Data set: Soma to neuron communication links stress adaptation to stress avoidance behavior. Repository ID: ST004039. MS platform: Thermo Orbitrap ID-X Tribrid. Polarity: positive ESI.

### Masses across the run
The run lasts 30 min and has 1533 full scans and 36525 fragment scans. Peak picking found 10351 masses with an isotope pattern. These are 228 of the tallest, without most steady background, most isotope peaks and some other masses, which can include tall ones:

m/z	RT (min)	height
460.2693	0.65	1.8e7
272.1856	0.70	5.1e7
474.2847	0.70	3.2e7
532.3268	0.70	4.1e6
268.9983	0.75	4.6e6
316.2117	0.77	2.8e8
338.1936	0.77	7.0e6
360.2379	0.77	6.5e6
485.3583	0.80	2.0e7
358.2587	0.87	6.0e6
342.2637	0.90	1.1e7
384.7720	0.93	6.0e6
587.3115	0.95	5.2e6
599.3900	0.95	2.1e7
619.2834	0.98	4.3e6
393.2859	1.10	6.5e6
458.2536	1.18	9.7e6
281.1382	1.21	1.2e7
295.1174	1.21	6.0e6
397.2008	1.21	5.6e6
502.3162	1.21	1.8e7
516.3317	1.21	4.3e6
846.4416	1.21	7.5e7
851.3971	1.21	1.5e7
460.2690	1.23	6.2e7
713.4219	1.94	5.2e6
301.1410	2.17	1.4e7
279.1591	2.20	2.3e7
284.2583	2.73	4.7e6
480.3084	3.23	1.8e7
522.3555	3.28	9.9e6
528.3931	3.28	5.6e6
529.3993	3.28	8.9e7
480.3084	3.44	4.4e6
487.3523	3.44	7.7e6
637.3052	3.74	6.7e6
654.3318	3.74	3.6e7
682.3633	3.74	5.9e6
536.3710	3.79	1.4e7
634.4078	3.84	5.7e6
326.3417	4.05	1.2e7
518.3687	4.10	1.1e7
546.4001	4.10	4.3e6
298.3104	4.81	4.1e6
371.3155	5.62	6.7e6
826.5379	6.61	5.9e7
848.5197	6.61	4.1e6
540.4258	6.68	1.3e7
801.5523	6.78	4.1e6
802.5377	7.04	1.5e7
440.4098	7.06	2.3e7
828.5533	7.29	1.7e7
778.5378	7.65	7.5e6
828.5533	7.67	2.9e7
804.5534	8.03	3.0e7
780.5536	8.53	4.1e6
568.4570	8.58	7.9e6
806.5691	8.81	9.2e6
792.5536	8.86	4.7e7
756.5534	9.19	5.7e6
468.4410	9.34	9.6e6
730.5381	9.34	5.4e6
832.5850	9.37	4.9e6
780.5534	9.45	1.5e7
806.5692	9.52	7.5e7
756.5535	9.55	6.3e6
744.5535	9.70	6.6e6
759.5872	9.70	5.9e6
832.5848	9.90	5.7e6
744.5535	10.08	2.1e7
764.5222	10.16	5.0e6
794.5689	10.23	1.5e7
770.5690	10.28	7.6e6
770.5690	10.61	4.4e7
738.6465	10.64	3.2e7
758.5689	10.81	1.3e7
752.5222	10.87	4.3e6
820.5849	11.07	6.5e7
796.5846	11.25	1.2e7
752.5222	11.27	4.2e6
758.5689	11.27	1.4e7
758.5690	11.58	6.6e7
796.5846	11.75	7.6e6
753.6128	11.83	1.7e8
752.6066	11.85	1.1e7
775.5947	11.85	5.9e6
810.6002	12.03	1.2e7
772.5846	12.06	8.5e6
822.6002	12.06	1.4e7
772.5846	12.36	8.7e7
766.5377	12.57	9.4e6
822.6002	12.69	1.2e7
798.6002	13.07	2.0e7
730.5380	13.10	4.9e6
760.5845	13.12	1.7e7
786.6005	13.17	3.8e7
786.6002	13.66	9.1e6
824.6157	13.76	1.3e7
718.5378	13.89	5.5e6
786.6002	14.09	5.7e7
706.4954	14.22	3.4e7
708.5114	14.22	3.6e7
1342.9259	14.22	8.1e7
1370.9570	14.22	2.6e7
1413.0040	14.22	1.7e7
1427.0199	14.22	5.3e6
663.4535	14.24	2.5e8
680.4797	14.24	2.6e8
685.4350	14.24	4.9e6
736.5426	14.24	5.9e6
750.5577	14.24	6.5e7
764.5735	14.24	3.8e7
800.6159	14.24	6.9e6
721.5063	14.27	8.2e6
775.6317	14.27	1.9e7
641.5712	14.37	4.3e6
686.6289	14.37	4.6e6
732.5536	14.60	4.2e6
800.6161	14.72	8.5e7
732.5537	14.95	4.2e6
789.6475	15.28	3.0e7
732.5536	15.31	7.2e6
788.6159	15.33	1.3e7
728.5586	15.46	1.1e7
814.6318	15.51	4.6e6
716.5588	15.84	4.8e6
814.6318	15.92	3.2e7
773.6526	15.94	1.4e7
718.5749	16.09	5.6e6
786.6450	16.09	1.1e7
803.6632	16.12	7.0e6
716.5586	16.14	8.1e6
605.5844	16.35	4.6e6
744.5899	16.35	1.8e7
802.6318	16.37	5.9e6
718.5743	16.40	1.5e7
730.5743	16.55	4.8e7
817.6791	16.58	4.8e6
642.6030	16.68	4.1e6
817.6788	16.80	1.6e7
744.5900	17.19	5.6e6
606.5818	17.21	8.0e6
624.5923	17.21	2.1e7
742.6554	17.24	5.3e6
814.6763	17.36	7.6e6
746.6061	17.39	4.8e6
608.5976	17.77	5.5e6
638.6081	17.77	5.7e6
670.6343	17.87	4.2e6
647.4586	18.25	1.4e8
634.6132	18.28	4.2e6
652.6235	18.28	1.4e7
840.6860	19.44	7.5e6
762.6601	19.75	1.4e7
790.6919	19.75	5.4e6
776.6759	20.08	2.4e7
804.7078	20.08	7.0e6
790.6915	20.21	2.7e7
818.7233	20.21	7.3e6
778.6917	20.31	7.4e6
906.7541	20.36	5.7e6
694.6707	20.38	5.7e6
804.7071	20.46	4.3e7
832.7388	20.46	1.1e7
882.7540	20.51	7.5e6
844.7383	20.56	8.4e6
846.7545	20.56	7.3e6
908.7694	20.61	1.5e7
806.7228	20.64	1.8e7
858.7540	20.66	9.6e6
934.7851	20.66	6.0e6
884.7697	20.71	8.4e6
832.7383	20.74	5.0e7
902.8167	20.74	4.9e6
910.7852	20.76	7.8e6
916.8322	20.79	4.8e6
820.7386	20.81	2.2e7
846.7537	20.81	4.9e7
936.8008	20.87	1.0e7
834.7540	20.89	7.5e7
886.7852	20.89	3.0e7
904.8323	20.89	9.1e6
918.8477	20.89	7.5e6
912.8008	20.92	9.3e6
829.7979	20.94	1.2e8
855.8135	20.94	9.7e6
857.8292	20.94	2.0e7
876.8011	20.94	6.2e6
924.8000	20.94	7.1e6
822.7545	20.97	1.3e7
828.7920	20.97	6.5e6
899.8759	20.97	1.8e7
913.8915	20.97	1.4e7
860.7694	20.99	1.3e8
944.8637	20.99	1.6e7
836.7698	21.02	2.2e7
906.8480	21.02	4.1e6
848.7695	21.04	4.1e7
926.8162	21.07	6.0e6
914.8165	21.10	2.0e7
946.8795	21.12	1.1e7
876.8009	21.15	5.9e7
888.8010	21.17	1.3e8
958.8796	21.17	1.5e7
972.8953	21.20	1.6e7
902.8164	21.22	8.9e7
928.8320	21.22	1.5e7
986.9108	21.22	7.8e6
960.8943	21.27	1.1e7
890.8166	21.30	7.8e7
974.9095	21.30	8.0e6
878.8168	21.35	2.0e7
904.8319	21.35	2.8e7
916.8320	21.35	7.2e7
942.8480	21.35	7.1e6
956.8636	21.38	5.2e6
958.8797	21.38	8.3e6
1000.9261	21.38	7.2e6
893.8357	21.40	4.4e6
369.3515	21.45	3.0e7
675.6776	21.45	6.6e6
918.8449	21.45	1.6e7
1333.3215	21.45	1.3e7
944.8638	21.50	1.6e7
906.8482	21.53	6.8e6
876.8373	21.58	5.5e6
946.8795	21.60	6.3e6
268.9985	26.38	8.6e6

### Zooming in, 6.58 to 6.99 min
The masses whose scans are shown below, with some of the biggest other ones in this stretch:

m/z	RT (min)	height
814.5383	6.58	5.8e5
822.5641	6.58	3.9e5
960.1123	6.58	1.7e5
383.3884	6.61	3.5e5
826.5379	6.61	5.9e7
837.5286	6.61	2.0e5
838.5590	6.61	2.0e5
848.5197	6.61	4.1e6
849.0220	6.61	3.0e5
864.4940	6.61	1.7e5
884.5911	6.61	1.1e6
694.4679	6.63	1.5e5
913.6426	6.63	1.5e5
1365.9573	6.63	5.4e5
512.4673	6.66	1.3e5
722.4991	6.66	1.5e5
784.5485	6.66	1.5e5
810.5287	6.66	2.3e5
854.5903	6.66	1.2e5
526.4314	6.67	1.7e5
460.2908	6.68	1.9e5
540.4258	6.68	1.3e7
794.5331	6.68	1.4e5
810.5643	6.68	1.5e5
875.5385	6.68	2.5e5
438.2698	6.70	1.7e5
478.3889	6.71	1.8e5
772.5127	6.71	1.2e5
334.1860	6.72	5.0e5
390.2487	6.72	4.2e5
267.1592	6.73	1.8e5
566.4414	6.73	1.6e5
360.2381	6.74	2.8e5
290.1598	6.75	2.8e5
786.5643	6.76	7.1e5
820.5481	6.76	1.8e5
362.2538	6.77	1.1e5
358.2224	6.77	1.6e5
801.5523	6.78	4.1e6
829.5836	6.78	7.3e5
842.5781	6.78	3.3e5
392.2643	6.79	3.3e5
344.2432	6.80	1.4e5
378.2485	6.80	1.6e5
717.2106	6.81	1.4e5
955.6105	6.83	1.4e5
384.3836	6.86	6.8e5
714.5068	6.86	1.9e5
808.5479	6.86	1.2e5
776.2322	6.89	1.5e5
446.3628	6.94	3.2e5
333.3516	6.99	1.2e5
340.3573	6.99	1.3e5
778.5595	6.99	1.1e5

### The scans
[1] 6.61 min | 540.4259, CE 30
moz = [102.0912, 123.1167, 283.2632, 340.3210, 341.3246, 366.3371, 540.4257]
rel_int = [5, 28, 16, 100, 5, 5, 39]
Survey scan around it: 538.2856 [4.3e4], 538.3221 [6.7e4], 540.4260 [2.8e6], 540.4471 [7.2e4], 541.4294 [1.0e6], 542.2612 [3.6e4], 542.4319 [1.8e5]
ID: Ion formula C31H58NO6+; adduct and structure open. (p = 0.96).
Peak formulas, by exact mass:
540.4257 = C31H58NO6+ (precursor)
366.3371 = C23H44NO2+
340.3210 = C21H42NO2+
283.2632 = C18H35O2+
123.1167 = C9H15+
102.0912 = C5H12NO+

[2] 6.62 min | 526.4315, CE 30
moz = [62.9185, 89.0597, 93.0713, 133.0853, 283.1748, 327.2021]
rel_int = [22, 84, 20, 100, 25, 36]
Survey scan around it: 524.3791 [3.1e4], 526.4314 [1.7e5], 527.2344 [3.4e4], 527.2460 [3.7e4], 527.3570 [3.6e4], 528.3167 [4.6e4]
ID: Ion C27H60NO8+, likely [M+NH4]+ of C27H56O8; structure open. (p = 0.95).
Candidates for C27H56O8 [M+NH4]+, with the chance of each:
CCCCCCCCCCCCCOCCOCCOCCOCCOCCOCCOCCO (0.19)
CCCCCCCCCCCC(C)OCCOCCOCCOCCOCCOCCOCCO (in silico) (0.10)
not listed (0.71)
Peak formulas, by exact mass:
283.1748 = C12H27O7+

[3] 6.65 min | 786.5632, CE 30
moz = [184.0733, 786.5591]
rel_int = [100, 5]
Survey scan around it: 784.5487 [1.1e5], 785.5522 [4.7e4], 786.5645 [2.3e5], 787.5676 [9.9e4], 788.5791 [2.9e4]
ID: Best ion formula, uncertain: C43H81NO9P+.
Peak formulas, by exact mass:
786.5591 = C43H81NO9P+ (precursor)
184.0733 = C5H15NO4P+

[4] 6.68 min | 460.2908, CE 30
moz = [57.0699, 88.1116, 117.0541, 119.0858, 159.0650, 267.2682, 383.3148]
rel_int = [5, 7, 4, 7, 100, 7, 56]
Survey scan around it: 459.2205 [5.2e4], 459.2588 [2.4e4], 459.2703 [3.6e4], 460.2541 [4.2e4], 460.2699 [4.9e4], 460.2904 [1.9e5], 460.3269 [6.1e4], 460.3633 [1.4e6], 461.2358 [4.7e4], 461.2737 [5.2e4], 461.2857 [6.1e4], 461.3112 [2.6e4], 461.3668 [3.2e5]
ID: Low-mass fragments fit 159.0650 C7H11O4+, 119.0858 C9H11+, 88.1116 C5H14N+. The spectrum may be mixed.

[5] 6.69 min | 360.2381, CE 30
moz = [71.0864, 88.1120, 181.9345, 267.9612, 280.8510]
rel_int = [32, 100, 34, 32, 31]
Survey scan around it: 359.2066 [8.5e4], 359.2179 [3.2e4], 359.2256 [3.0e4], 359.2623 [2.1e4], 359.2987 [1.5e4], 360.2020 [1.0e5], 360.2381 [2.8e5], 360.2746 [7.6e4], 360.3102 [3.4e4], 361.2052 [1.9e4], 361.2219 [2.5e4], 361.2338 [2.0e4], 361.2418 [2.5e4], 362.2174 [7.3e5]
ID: Best ion formula, uncertain: C18H34NO6+. A better scan would help confirm this.

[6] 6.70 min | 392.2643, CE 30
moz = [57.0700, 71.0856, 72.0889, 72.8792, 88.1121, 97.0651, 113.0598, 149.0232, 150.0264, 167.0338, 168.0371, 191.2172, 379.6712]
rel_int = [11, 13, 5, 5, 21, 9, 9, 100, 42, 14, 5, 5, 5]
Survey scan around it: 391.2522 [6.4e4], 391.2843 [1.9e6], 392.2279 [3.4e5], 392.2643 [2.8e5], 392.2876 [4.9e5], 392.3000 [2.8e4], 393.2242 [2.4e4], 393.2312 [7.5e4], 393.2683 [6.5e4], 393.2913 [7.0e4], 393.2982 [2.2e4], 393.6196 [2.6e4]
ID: Best ion formula, uncertain: C19H38NO7+. This ion alone may not settle the call. (p = 0.70) The spectrum may be mixed.
Peak formulas, by exact mass:
167.0338 = C8H7O4+
149.0232 = C8H5O3+
113.0598 = C6H9O2+
97.0651 = C6H9O+
88.1121 = C5H14N+
71.0856 = C5H11+
57.0700 = C4H9+

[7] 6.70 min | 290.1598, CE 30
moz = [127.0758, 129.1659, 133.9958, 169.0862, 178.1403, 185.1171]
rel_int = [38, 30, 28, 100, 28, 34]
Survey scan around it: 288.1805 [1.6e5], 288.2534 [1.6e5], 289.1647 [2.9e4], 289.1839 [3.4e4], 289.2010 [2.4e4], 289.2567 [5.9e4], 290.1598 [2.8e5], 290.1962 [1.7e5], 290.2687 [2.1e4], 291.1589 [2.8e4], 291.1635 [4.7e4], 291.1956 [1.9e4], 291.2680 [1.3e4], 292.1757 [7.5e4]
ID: Ion C13H24NO6+, likely [M+NH4]+ of C13H20O6; structure open. A better scan would help confirm this. (p = 0.83).
Peak formulas, by exact mass:
185.1171 = C10H17O3+
169.0862 = C9H13O3+
127.0758 = C7H11O2+

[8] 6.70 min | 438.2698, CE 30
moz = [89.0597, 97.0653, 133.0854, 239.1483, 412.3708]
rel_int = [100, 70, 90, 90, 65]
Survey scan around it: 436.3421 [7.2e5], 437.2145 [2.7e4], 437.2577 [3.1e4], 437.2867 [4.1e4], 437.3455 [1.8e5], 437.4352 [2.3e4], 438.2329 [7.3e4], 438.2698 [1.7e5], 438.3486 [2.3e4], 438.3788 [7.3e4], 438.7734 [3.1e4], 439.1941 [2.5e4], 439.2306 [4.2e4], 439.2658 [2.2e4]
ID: Best ion formula, uncertain: C20H40NO9+. This ion alone may not settle the call. (p = 0.79) The spectrum may be mixed.
Peak formulas, by exact mass:
239.1483 = C10H23O6+
133.0854 = C6H13O3+
97.0653 = C6H9O+
89.0597 = C4H9O2+

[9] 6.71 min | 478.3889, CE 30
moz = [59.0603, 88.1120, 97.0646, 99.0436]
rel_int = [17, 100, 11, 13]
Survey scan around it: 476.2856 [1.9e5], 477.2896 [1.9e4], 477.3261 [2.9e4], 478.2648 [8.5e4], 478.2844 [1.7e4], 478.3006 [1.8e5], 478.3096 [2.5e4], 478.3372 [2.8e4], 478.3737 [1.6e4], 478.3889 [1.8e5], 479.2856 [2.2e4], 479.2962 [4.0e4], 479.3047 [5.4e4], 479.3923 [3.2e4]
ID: Best ion formula, uncertain: C29H52NO4+. (p = 0.76) The spectrum may be mixed.
Peak formulas, by exact mass:
99.0436 = C5H7O2+
97.0646 = C6H9O+
88.1120 = C5H14N+

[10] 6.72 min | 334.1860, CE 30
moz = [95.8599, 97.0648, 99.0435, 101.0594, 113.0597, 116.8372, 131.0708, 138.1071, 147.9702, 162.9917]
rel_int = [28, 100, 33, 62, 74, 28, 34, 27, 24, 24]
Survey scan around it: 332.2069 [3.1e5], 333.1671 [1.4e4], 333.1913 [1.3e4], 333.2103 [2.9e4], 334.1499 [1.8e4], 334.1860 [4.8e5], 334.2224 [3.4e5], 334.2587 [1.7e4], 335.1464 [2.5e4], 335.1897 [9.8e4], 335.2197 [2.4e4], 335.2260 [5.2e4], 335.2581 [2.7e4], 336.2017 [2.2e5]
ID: Ion C15H28NO7+, likely [M+NH4]+ of C15H24O7; structure open. A better scan would help confirm this. (p = 0.75).
Peak formulas, by exact mass:
131.0708 = C6H11O3+
113.0597 = C6H9O2+
101.0594 = C5H9O2+
99.0435 = C5H7O2+
97.0648 = C6H9O+

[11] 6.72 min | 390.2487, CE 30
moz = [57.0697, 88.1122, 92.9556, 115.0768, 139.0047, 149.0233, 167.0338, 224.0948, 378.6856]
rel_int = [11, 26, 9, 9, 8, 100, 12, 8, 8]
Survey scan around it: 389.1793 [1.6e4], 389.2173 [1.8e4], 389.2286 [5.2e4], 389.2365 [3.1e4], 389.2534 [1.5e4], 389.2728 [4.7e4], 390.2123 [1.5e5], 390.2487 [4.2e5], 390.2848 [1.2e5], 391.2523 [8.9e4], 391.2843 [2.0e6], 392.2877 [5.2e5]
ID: Low-mass fragments fit 88.1122 C5H14N+, 57.0697 C4H9+.

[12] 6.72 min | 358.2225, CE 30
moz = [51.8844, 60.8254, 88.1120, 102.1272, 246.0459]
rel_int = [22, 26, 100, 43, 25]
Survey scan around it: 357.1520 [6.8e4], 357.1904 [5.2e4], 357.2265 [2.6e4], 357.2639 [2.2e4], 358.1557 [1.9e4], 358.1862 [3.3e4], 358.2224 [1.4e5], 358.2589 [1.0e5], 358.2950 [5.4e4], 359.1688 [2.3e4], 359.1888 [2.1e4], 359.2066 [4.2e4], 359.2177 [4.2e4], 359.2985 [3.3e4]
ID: Best ion formula, uncertain: C18H32NO6+. This ion alone may not settle the call. (p = 0.77) The spectrum may be mixed.
Peak formulas, by exact mass:
102.1272 = C6H16N+
88.1120 = C5H14N+

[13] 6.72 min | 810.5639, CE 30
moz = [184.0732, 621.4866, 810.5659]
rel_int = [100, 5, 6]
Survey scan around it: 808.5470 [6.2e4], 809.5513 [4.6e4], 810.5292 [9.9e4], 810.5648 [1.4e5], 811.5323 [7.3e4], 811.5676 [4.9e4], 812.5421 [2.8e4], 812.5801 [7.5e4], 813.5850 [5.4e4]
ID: Ion C45H81NO9P+, likely [M+H]+ of C45H80NO9P; structure open. (p = 0.75).
Peak formulas, by exact mass:
810.5659 = C45H81NO9P+ (precursor)
184.0732 = C5H15NO4P+

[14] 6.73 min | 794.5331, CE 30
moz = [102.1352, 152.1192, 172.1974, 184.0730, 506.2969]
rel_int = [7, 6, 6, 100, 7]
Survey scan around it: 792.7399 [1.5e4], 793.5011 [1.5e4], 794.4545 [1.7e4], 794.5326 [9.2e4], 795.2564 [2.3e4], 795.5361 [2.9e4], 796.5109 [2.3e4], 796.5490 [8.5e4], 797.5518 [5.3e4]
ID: Ion C44H77NO9P+, likely [M+H]+ of C44H76NO9P; structure open. (p = 0.72).
Peak formulas, by exact mass:
184.0730 = C5H15NO4P+

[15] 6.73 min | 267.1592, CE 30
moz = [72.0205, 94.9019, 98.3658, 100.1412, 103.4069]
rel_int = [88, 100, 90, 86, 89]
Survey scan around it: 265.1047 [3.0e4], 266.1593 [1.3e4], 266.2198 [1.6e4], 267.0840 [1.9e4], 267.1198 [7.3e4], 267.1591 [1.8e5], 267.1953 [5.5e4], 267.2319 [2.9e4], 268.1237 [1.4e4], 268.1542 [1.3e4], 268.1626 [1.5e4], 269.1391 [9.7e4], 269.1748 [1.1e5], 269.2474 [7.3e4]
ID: Best ion formula, uncertain: C15H23O4+. A better scan would help confirm this. Some main peaks are unassigned, so the spectrum may be mixed.

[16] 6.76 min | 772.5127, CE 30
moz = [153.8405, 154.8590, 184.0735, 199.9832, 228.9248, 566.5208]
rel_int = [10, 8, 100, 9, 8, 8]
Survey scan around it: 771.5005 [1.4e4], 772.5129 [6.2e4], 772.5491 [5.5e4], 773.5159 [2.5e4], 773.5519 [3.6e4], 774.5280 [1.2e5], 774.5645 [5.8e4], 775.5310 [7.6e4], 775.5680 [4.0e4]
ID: Tentatively the lipid PS 35:3 (C41H74NO10P, [M+H]+). (p = 0.69).
Peak formulas, by exact mass:
184.0735 = C5H15NO4P+

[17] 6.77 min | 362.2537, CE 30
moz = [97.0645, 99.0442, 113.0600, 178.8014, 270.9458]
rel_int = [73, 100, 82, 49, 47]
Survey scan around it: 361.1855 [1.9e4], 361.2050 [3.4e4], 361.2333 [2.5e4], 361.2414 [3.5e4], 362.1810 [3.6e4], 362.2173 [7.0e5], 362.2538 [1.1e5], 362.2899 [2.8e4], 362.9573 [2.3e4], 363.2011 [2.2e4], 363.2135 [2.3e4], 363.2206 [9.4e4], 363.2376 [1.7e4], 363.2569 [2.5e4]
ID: Ion formula C18H36NO6+; adduct and structure open. (p = 0.94).
Peak formulas, by exact mass:
113.0600 = C6H9O2+
99.0442 = C5H7O2+
97.0645 = C6H9O+

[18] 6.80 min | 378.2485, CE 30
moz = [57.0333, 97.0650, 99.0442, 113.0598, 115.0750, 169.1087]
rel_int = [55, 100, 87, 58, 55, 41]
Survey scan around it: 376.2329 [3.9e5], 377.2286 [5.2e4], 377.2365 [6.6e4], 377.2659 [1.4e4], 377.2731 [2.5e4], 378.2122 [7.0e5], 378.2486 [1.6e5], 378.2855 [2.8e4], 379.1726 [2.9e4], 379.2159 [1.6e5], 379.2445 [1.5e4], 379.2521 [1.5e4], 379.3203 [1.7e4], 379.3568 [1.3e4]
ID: Ion formula C18H36NO7+; adduct and structure open. (p = 0.90).
Peak formulas, by exact mass:
115.0750 = C6H11O2+
113.0598 = C6H9O2+
99.0442 = C5H7O2+
97.0650 = C6H9O+
57.0333 = C3H5O+

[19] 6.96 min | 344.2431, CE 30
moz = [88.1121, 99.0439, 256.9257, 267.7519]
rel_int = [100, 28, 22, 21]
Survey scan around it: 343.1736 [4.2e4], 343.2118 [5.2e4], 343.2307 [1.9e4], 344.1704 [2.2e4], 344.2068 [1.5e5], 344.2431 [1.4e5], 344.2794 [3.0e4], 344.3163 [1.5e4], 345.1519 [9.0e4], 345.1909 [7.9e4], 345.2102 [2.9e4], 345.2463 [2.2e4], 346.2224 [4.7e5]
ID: Ion formula C18H34NO5+; adduct and structure open. (p = 0.91).
Peak formulas, by exact mass:
99.0439 = C5H7O2+
88.1121 = C5H14N+

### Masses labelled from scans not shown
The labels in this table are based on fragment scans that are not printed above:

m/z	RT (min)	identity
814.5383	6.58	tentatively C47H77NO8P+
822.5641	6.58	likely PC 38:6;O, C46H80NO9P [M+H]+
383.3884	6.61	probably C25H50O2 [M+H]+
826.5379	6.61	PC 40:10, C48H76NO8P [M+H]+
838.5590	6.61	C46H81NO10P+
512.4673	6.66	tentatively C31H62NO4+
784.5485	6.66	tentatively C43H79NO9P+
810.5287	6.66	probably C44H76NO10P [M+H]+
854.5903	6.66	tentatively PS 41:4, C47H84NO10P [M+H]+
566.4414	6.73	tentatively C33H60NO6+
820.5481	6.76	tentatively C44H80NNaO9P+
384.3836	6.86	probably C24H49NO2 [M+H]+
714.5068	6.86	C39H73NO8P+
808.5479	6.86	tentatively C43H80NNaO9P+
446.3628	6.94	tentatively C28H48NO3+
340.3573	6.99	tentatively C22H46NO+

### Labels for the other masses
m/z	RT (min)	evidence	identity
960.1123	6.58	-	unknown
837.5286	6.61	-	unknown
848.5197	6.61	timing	probably [M+Na]+ of the molecule that gives 826.5379 (PC 40:10)
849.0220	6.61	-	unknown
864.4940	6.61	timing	probably [M+K]+ of the molecule that gives 826.5379 (PC 40:10)
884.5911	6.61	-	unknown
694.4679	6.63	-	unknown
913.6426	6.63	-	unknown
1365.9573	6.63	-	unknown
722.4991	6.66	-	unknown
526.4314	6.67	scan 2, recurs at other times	probably C27H56O8 [M+NH4]+ (perhaps background, or a peak's tail)
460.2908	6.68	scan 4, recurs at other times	unknown (perhaps background, or a peak's tail)
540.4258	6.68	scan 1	C31H58NO6+
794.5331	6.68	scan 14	probably C44H76NO9P [M+H]+
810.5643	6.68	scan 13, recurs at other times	probably C45H80NO9P [M+H]+ (perhaps background, or a peak's tail)
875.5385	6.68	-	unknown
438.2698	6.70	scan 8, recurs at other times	tentatively C20H40NO9+ (the spectrum may be mixed) (perhaps background, or a peak's tail)
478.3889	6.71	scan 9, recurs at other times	tentatively C29H52NO4+ (the spectrum may be mixed) (perhaps background, or a peak's tail)
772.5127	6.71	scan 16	tentatively PS 35:3, C41H74NO10P [M+H]+
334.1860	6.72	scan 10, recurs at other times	probably C15H24O7 [M+NH4]+ (perhaps background, or a peak's tail)
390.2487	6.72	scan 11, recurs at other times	unknown (perhaps background, or a peak's tail)
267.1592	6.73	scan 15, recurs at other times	tentatively C15H23O4+ (the spectrum may be mixed) (perhaps background, or a peak's tail)
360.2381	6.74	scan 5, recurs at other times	tentatively C18H34NO6+ (perhaps background, or a peak's tail)
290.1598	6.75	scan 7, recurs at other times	probably C13H20O6 [M+NH4]+ (perhaps background, or a peak's tail)
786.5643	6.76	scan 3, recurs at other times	tentatively C43H81NO9P+ (perhaps background, or a peak's tail)
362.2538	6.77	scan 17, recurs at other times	C18H36NO6+ (perhaps background, or a peak's tail)
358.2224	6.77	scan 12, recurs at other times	tentatively C18H32NO6+ (the spectrum may be mixed) (perhaps background, or a peak's tail)
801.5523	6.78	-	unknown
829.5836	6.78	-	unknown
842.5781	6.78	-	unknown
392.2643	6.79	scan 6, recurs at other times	tentatively C19H38NO7+ (the spectrum may be mixed) (perhaps background, or a peak's tail)
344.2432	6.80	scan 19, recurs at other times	C18H34NO5+ (perhaps background, or a peak's tail)
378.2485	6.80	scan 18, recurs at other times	C18H36NO7+ (perhaps background, or a peak's tail)
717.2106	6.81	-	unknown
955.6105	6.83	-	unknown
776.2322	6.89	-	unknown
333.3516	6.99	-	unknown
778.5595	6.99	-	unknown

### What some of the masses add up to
- At 6.61 min, 3 masses probably come from one molecule, PC 40:10 (C48H76NO8P): 826.5379 [M+H]+, 848.5197 [M+Na]+ and 864.4940 [M+K]+.